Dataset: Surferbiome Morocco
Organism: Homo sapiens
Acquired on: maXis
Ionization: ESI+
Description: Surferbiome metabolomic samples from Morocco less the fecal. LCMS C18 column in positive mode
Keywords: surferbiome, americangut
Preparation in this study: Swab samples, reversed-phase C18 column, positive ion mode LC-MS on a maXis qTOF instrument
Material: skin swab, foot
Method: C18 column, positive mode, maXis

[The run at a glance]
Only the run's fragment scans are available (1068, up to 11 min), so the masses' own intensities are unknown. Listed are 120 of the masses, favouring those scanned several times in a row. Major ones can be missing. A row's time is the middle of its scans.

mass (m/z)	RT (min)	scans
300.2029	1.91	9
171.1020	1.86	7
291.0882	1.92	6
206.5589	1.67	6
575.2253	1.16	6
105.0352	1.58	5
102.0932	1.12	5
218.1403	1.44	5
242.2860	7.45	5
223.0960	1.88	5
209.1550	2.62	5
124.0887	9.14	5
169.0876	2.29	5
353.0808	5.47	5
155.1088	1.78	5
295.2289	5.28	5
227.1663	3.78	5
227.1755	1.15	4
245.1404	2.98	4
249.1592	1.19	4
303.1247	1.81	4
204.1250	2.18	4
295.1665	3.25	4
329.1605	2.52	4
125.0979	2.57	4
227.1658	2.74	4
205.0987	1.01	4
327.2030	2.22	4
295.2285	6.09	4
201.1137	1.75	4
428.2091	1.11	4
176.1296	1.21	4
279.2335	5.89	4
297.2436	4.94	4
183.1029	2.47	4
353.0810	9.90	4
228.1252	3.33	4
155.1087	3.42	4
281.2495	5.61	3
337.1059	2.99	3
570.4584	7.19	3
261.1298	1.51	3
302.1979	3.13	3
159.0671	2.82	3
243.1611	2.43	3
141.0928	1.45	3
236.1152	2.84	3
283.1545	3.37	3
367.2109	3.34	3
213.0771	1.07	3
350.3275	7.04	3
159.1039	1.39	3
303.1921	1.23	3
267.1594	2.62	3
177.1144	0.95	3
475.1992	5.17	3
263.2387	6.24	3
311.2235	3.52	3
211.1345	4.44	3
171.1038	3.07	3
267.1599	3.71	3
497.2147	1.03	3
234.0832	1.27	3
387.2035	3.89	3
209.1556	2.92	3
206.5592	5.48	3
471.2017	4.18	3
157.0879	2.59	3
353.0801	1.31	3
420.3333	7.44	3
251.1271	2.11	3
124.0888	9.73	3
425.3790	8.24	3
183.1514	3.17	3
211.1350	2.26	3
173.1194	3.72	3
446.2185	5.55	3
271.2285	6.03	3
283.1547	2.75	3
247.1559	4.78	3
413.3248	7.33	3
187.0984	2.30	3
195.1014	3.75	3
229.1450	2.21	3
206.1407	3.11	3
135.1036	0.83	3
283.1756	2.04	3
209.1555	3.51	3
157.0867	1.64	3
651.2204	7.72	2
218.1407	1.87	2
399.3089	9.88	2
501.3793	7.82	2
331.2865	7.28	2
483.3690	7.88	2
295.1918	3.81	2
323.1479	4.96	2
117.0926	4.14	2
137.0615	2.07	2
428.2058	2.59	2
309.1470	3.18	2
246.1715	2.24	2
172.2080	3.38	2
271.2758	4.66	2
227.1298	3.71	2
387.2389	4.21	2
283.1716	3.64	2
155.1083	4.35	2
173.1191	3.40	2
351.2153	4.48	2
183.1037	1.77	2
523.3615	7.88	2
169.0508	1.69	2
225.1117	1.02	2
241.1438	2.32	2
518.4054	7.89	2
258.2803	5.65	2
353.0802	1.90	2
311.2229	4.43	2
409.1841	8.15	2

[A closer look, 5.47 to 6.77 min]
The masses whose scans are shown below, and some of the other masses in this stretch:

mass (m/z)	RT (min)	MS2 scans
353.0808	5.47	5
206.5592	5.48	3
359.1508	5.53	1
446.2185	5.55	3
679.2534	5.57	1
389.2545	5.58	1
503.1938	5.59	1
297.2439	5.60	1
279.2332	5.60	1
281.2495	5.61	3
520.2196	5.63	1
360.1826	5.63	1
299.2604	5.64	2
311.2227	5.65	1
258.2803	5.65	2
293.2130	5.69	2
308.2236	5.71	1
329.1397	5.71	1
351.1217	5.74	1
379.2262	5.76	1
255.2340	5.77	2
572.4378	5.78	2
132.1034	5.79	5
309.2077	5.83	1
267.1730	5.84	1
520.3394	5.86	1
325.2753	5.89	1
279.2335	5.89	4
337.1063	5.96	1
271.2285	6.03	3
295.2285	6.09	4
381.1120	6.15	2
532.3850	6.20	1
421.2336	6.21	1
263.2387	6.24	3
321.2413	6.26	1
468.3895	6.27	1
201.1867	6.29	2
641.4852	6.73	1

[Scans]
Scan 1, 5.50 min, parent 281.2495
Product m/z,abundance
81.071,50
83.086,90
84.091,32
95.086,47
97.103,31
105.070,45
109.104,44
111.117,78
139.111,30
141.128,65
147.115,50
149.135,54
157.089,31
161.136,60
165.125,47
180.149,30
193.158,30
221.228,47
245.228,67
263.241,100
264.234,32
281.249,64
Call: Composition C18H33O2+; not identified further.
Peak assignments:
m/z 281.249 C18H33O2+ precursor
m/z 263.241 C18H31O+
m/z 245.228 C18H29+
m/z 221.228 C16H29+
m/z 149.135 C11H17+
m/z 141.128 C9H17O+
m/z 111.117 C8H15+
m/z 105.070 C8H9+
m/z 97.103 C7H13+
m/z 95.086 C7H11+
m/z 83.086 C6H11+
m/z 81.071 C6H9+

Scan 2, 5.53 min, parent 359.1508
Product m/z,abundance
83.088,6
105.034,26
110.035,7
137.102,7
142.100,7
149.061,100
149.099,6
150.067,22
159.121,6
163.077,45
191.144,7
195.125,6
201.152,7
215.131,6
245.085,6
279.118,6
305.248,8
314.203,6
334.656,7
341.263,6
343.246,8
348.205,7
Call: Tentatively Triethylene glycol dibenzoate, O=C(OCCOCCOCCOC(=O)c1ccccc1)c1ccccc1 (C20H22O6, [M+H]+).
Structure candidates for C20H22O6 [M+H]+, most likely first:
Triethylene glycol dibenzoate, O=C(OCCOCCOCCOC(=O)c1ccccc1)c1ccccc1: 0.54
[4-(2-ethoxyethoxycarbonyl)phenyl] 4-ethoxybenzoate, CCOCCOC(=O)c1ccc(OC(=O)c2ccc(OCC)cc2)cc1: 0.03
other: 0.43
Peak assignments:
m/z 245.085 C14H13O4+
m/z 191.144 C13H19O+
m/z 163.077 C10H11O2+
m/z 149.099 C10H13O+
m/z 149.061 C9H9O2+
m/z 105.034 C7H5O+
m/z 83.088 C6H11+

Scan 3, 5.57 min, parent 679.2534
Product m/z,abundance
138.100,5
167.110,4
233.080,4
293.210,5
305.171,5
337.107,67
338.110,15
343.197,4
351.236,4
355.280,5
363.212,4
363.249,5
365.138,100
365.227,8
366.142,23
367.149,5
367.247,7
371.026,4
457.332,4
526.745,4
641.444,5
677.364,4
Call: Tentative composition C35H35N8O5S+. This scan alone may not settle the call.
Structure candidates for C35H34N8O5S [M+H]+, most likely first:
[C-]#[N+]C(=Cc1cc2c(s1)-c1ccc(N(C)CCOC(=O)NCc3ccc(COc4nc(N)nc5nc[nH]c45)cc3)cc1C2(C)C)C(=O)OC: 0.21
COC(=O)C(C#N)=Cc1cc2c(s1)-c1ccc(N(C)CCOC(=O)NCc3ccc(COc4nc(N)nc5nc[nH]c45)cc3)cc1C2(C)C: 0.14
other: 0.65

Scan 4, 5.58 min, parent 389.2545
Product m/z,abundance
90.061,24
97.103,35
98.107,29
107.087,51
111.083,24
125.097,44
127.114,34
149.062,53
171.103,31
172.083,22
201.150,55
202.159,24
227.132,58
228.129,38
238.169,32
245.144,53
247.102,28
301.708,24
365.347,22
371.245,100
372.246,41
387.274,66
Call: Composition C20H37O7+; not identified further. This scan alone may not settle the call.

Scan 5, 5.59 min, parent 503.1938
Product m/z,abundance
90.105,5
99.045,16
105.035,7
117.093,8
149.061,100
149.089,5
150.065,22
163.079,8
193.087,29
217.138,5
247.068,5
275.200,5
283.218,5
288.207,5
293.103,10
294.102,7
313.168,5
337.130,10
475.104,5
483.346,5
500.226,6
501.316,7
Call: C26H31O10+; most likely C26H30O10 as [M+H]+. No structure assigned. This scan alone may not settle the call.
Structure candidates for C26H30O10 [M+H]+, most likely first:
O=C(CCC(=O)OCCOCCOC(=O)c1ccccc1)OCCOCCOC(=O)c1ccccc1 (in silico): 0.20
other: 0.80
Peak assignments:
m/z 337.130 C17H21O7+
m/z 313.168 C16H25O6+
m/z 293.103 C15H17O6+
m/z 247.068 C6H15O10+
m/z 193.087 C11H13O3+
m/z 149.061 C9H9O2+
m/z 117.093 C6H13O2+
m/z 105.035 C7H5O+
m/z 99.045 C5H7O2+

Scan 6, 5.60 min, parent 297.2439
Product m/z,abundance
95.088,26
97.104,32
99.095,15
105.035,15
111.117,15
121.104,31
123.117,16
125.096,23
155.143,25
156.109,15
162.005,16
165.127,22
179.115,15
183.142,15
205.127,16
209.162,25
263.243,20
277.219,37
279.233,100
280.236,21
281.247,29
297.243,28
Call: Composition C18H33O3+; not identified further. Some main peaks are unassigned, so the spectrum may be mixed.

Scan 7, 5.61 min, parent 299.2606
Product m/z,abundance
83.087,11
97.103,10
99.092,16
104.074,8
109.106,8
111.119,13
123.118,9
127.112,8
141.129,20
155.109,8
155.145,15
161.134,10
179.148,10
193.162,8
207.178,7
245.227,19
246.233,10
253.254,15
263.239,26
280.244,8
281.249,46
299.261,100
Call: Composition C18H35O3+; not identified further.
Peak assignments:
m/z 299.261 C18H35O3+ precursor
m/z 281.249 C18H33O2+
m/z 263.239 C18H31O+
m/z 253.254 C17H33O+
m/z 245.227 C18H29+
m/z 161.134 C12H17+
m/z 155.145 C10H19O+
m/z 155.109 C9H15O2+
m/z 141.129 C9H17O+
m/z 127.112 C8H15O+
m/z 123.118 C9H15+
m/z 111.119 C8H15+
m/z 97.103 C7H13+
m/z 83.087 C6H11+

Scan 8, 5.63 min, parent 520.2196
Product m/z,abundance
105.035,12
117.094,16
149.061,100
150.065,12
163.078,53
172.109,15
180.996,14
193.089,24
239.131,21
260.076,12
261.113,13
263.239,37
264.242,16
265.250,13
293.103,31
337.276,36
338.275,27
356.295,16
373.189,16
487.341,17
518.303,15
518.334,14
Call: Appears at about the same time as scan 5, and together they fit one molecule, C26H30O10, as [M+H]+ there and [M+NH4]+ here. That would make the ion C26H34NO10+.

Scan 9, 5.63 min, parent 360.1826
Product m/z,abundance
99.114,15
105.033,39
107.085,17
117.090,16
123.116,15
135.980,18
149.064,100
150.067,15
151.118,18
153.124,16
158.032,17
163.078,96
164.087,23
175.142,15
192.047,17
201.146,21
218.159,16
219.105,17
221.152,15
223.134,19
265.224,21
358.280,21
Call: Tentative composition C20H26NO5+. Some main peaks are unassigned, so the spectrum may be mixed.

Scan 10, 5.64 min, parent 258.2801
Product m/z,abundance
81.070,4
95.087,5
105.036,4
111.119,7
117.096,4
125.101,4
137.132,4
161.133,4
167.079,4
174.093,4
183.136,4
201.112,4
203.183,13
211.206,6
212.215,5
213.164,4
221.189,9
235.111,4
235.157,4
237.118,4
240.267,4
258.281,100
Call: Unassigned.

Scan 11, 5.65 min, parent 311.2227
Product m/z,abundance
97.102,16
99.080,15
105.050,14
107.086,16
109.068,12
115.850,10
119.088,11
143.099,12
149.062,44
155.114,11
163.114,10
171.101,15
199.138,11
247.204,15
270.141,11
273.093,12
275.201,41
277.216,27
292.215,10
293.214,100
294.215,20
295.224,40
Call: Tentative composition C18H31O4+.
Peak assignments:
m/z 293.214 C18H29O3+
m/z 275.201 C18H27O2+
m/z 163.114 C11H15O+
m/z 149.062 C9H9O2+
m/z 119.088 C9H11+
m/z 107.086 C8H11+
m/z 99.080 C6H11O+
m/z 97.102 C7H13+

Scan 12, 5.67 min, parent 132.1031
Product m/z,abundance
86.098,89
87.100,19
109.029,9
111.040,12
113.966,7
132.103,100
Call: C6H14NO2+; most likely C6H13NO2 as [M+H]+. No structure assigned.
Structure candidates for C6H13NO2 [M+H]+, most likely first:
Leucine, CC(C)CC(N)C(=O)O: 0.44
Isoleucine, CCC(C)C(N)C(=O)O: 0.07
other: 0.49
Peak assignments:
m/z 132.103 C6H14NO2+ precursor
m/z 86.098 C5H12N+

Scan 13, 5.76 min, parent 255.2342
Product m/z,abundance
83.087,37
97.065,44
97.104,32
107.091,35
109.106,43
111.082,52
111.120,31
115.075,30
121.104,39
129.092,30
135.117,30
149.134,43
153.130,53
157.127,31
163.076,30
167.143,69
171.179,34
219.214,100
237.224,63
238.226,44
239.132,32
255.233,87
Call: Composition C16H31O2+; not identified further.
Peak assignments:
m/z 255.233 C16H31O2+ precursor
m/z 237.224 C16H29O+
m/z 219.214 C16H27+
m/z 167.143 C11H19O+
m/z 153.130 C10H17O+
m/z 135.117 C10H15+
m/z 129.092 C7H13O2+
m/z 121.104 C9H13+
m/z 115.075 C6H11O2+
m/z 111.082 C7H11O+
m/z 97.065 C6H9O+
m/z 83.087 C6H11+

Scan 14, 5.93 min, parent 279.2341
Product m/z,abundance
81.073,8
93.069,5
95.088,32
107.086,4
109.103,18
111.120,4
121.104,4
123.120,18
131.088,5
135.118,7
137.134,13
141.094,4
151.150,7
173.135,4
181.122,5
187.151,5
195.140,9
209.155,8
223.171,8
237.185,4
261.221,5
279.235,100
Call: Composition C18H31O2+; not identified further.
Peak assignments:
m/z 279.235 C18H31O2+ precursor
m/z 261.221 C18H29O+
m/z 237.185 C15H25O2+
m/z 223.171 C14H23O2+
m/z 209.155 C13H21O2+
m/z 195.140 C12H19O2+
m/z 181.122 C11H17O2+
m/z 151.150 C11H19+
m/z 141.094 C8H13O2+
m/z 137.134 C10H17+
m/z 135.118 C10H15+
m/z 131.088 C10H11+
m/z 123.120 C9H15+
m/z 121.104 C9H13+
m/z 109.103 C8H13+
m/z 107.086 C8H11+
m/z 95.088 C7H11+
m/z 93.069 C7H9+

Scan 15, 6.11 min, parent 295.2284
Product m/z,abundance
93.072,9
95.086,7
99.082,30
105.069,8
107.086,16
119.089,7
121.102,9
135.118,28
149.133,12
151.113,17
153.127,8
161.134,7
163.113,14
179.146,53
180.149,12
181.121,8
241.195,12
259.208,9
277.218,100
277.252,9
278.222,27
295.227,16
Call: [M+H]+ of C18H30O3. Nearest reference: FA 18:3;O; the fit is partial.
Peak assignments:
m/z 295.227 C18H31O3+ precursor
m/z 277.218 C18H29O2+
m/z 259.208 C18H27O+
m/z 241.195 C18H25+
m/z 179.146 C12H19O+
m/z 163.113 C11H15O+
m/z 161.134 C12H17+
m/z 151.113 C10H15O+
m/z 149.133 C11H17+
m/z 135.118 C10H15+
m/z 121.102 C9H13+
m/z 107.086 C8H11+
m/z 99.082 C6H11O+
m/z 95.086 C7H11+
m/z 93.072 C7H9+

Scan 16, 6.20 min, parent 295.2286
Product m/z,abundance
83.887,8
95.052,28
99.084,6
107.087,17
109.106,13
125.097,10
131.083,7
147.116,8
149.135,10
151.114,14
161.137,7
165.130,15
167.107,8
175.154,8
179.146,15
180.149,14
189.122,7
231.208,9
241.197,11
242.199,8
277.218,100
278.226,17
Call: Composition C18H31O3+; not identified further.
Peak assignments:
m/z 277.218 C18H29O2+
m/z 241.197 C18H25+
m/z 179.146 C12H19O+
m/z 167.107 C10H15O2+
m/z 165.130 C11H17O+
m/z 151.114 C10H15O+
m/z 149.135 C11H17+
m/z 125.097 C8H13O+
m/z 107.087 C8H11+

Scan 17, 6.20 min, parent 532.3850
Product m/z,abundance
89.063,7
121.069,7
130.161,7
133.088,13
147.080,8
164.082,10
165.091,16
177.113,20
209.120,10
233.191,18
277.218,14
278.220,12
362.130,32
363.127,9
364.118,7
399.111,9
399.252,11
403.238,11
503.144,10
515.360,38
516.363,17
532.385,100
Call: Tentative composition C28H54NO8+. This spectrum alone may not be enough to confirm it.
Peak assignments:
m/z 532.385 C28H54NO8+ precursor
m/z 515.360 C28H51O8+
m/z 403.238 C20H35O8+
m/z 277.218 C18H29O2+
m/z 233.191 C16H25O+
m/z 209.120 C12H17O3+
m/z 165.091 C10H13O2+

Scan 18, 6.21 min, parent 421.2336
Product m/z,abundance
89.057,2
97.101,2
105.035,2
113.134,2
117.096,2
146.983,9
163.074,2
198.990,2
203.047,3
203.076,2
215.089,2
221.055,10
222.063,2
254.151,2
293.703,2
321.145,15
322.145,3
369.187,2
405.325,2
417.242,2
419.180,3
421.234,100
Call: Tentatively Tri(butoxyethyl)phosphate, CCCCOCCOP(=O)(OCCOCCCC)OCCOCCCC (C18H39O7P, [M+Na]+). Class: Organic phosphoric acids and derivatives.
Structure candidates for C18H39O7P [M+Na]+, most likely first:
Tri(butoxyethyl)phosphate, CCCCOCCOP(=O)(OCCOCCCC)OCCOCCCC: 0.70
other: 0.30
Peak assignments:
m/z 421.234 C18H39NaO7P+ precursor
m/z 321.145 C12H27NaO6P+
m/z 146.983 C2H5NaO4P+
m/z 113.134 C8H17+
m/z 105.035 C7H5O+
m/z 97.101 C7H13+

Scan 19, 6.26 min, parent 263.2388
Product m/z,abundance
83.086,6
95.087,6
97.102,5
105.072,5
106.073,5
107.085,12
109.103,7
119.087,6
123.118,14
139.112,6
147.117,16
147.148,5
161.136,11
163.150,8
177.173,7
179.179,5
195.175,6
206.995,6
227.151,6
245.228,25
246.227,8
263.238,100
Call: Composition C18H31O+; not identified further.
Peak assignments:
m/z 263.238 C18H31O+ precursor
m/z 245.228 C18H29+
m/z 195.175 C13H23O+
m/z 179.179 C13H23+
m/z 163.150 C12H19+
m/z 161.136 C12H17+
m/z 147.117 C11H15+
m/z 139.112 C9H15O+
m/z 123.118 C9H15+
m/z 119.087 C9H11+
m/z 109.103 C8H13+
m/z 107.085 C8H11+
m/z 105.072 C8H9+
m/z 97.102 C7H13+
m/z 95.087 C7H11+
m/z 83.086 C6H11+

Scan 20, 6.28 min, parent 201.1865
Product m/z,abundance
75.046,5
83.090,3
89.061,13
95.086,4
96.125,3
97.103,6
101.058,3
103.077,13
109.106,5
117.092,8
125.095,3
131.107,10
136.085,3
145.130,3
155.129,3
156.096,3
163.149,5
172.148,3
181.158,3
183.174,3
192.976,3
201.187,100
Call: Composition C12H25O2+; not identified further.
Structure candidates for C12H24O2 [M+H]+, most likely first:
Dodecanoic acid, CCCCCCCCCCCC(=O)O: 0.24
Methyl undecanoate, CCCCCCCCCCC(=O)OC: 0.14
other: 0.62
Peak assignments:
m/z 201.187 C12H25O2+ precursor
m/z 131.107 C7H15O2+
m/z 117.092 C6H13O2+
m/z 103.077 C5H11O2+
m/z 97.103 C7H13+
m/z 95.086 C7H11+
m/z 75.046 C3H7O2+

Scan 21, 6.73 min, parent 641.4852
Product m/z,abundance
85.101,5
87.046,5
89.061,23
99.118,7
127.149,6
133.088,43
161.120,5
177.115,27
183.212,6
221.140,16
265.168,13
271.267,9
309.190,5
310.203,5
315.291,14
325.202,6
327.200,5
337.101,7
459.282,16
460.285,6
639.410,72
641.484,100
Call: C33H69O11+; most likely C33H68O11 as [M+H]+. No structure assigned.
Structure candidates for C33H68O11 [M+H]+, most likely first:
C13-Alcohol-10-ethoxylate, CCCCCCCCCCCCCOCCOCCOCCOCCOCCOCCOCCOCCOCCOCCO: 0.33
CC(C)CCCCCCCCCCOCCOCCOCCOCCOCCOCCOCCOCCOCCOCCO: 0.03
other: 0.64
Peak assignments:
m/z 641.484 C33H69O11+ precursor
m/z 459.282 C20H43O11+
m/z 327.200 C21H27O3+
m/z 325.202 C18H29O5+
m/z 315.291 C19H39O3+
m/z 271.267 C17H35O2+
m/z 265.168 C12H25O6+
m/z 221.140 C10H21O5+
m/z 183.212 C13H27+
m/z 177.115 C8H17O4+
m/z 161.120 C8H17O3+
m/z 133.088 C6H13O3+
m/z 127.149 C9H19+
m/z 99.118 C7H15+
m/z 89.061 C4H9O2+
m/z 87.046 C4H7O2+
m/z 85.101 C6H13+

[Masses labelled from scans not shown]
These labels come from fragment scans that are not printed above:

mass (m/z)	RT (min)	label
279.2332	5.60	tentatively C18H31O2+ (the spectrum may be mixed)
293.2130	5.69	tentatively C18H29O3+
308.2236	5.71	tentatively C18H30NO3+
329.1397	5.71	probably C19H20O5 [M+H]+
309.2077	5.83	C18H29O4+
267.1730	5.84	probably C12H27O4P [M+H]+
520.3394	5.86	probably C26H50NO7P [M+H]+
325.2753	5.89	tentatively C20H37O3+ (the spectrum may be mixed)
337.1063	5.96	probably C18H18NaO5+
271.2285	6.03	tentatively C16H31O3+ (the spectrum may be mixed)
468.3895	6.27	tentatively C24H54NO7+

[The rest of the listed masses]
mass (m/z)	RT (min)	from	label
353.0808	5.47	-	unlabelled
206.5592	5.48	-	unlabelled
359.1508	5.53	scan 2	tentatively Triethylene glycol dibenzoate, C20H22O6 [M+H]+, usually a lab contaminant
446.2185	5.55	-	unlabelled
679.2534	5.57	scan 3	tentatively C35H35N8O5S+
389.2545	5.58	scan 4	probably C20H37O7+
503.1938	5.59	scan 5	probably C26H30O10 [M+H]+
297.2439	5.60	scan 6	probably C18H33O3+ (the spectrum may be mixed)
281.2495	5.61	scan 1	C18H33O2+
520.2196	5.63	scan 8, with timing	probably [M+NH4]+ of the molecule that gives 503.1938 (C26H30O10)
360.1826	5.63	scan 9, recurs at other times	tentatively C20H26NO5+ (the spectrum may be mixed) (perhaps background, or a peak's tail)
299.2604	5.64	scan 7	C18H35O3+
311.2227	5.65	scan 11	tentatively C18H31O4+
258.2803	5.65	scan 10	unlabelled
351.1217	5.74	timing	probably [M+Na]+ of the molecule that gives 329.1397 (C19H20O5)
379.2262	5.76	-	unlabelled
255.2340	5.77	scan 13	C16H31O2+
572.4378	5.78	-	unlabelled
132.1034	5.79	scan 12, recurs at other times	probably C6H13NO2 [M+H]+ (perhaps background, or a peak's tail)
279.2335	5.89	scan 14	C18H31O2+
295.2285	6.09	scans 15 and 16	tentatively FA 18:3;O or an isomer, C18H30O3 [M+H]+
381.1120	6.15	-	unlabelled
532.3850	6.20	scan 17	tentatively C28H54NO8+
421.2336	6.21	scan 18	tentatively Tri(butoxyethyl)phosphate, C18H39O7P [M+Na]+, usually a lab contaminant
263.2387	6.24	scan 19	C18H31O+
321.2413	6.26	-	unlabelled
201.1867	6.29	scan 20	C12H25O2+
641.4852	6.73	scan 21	probably C33H68O11 [M+H]+

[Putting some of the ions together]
- At 5.59 min, 2 masses probably come from one molecule, C26H30O10: 503.1938 [M+H]+ and 520.2196 [M+NH4]+.
- At 5.71 min, 2 masses probably come from one molecule, C19H20O5: 329.1397 [M+H]+ and 351.1217 [M+Na]+.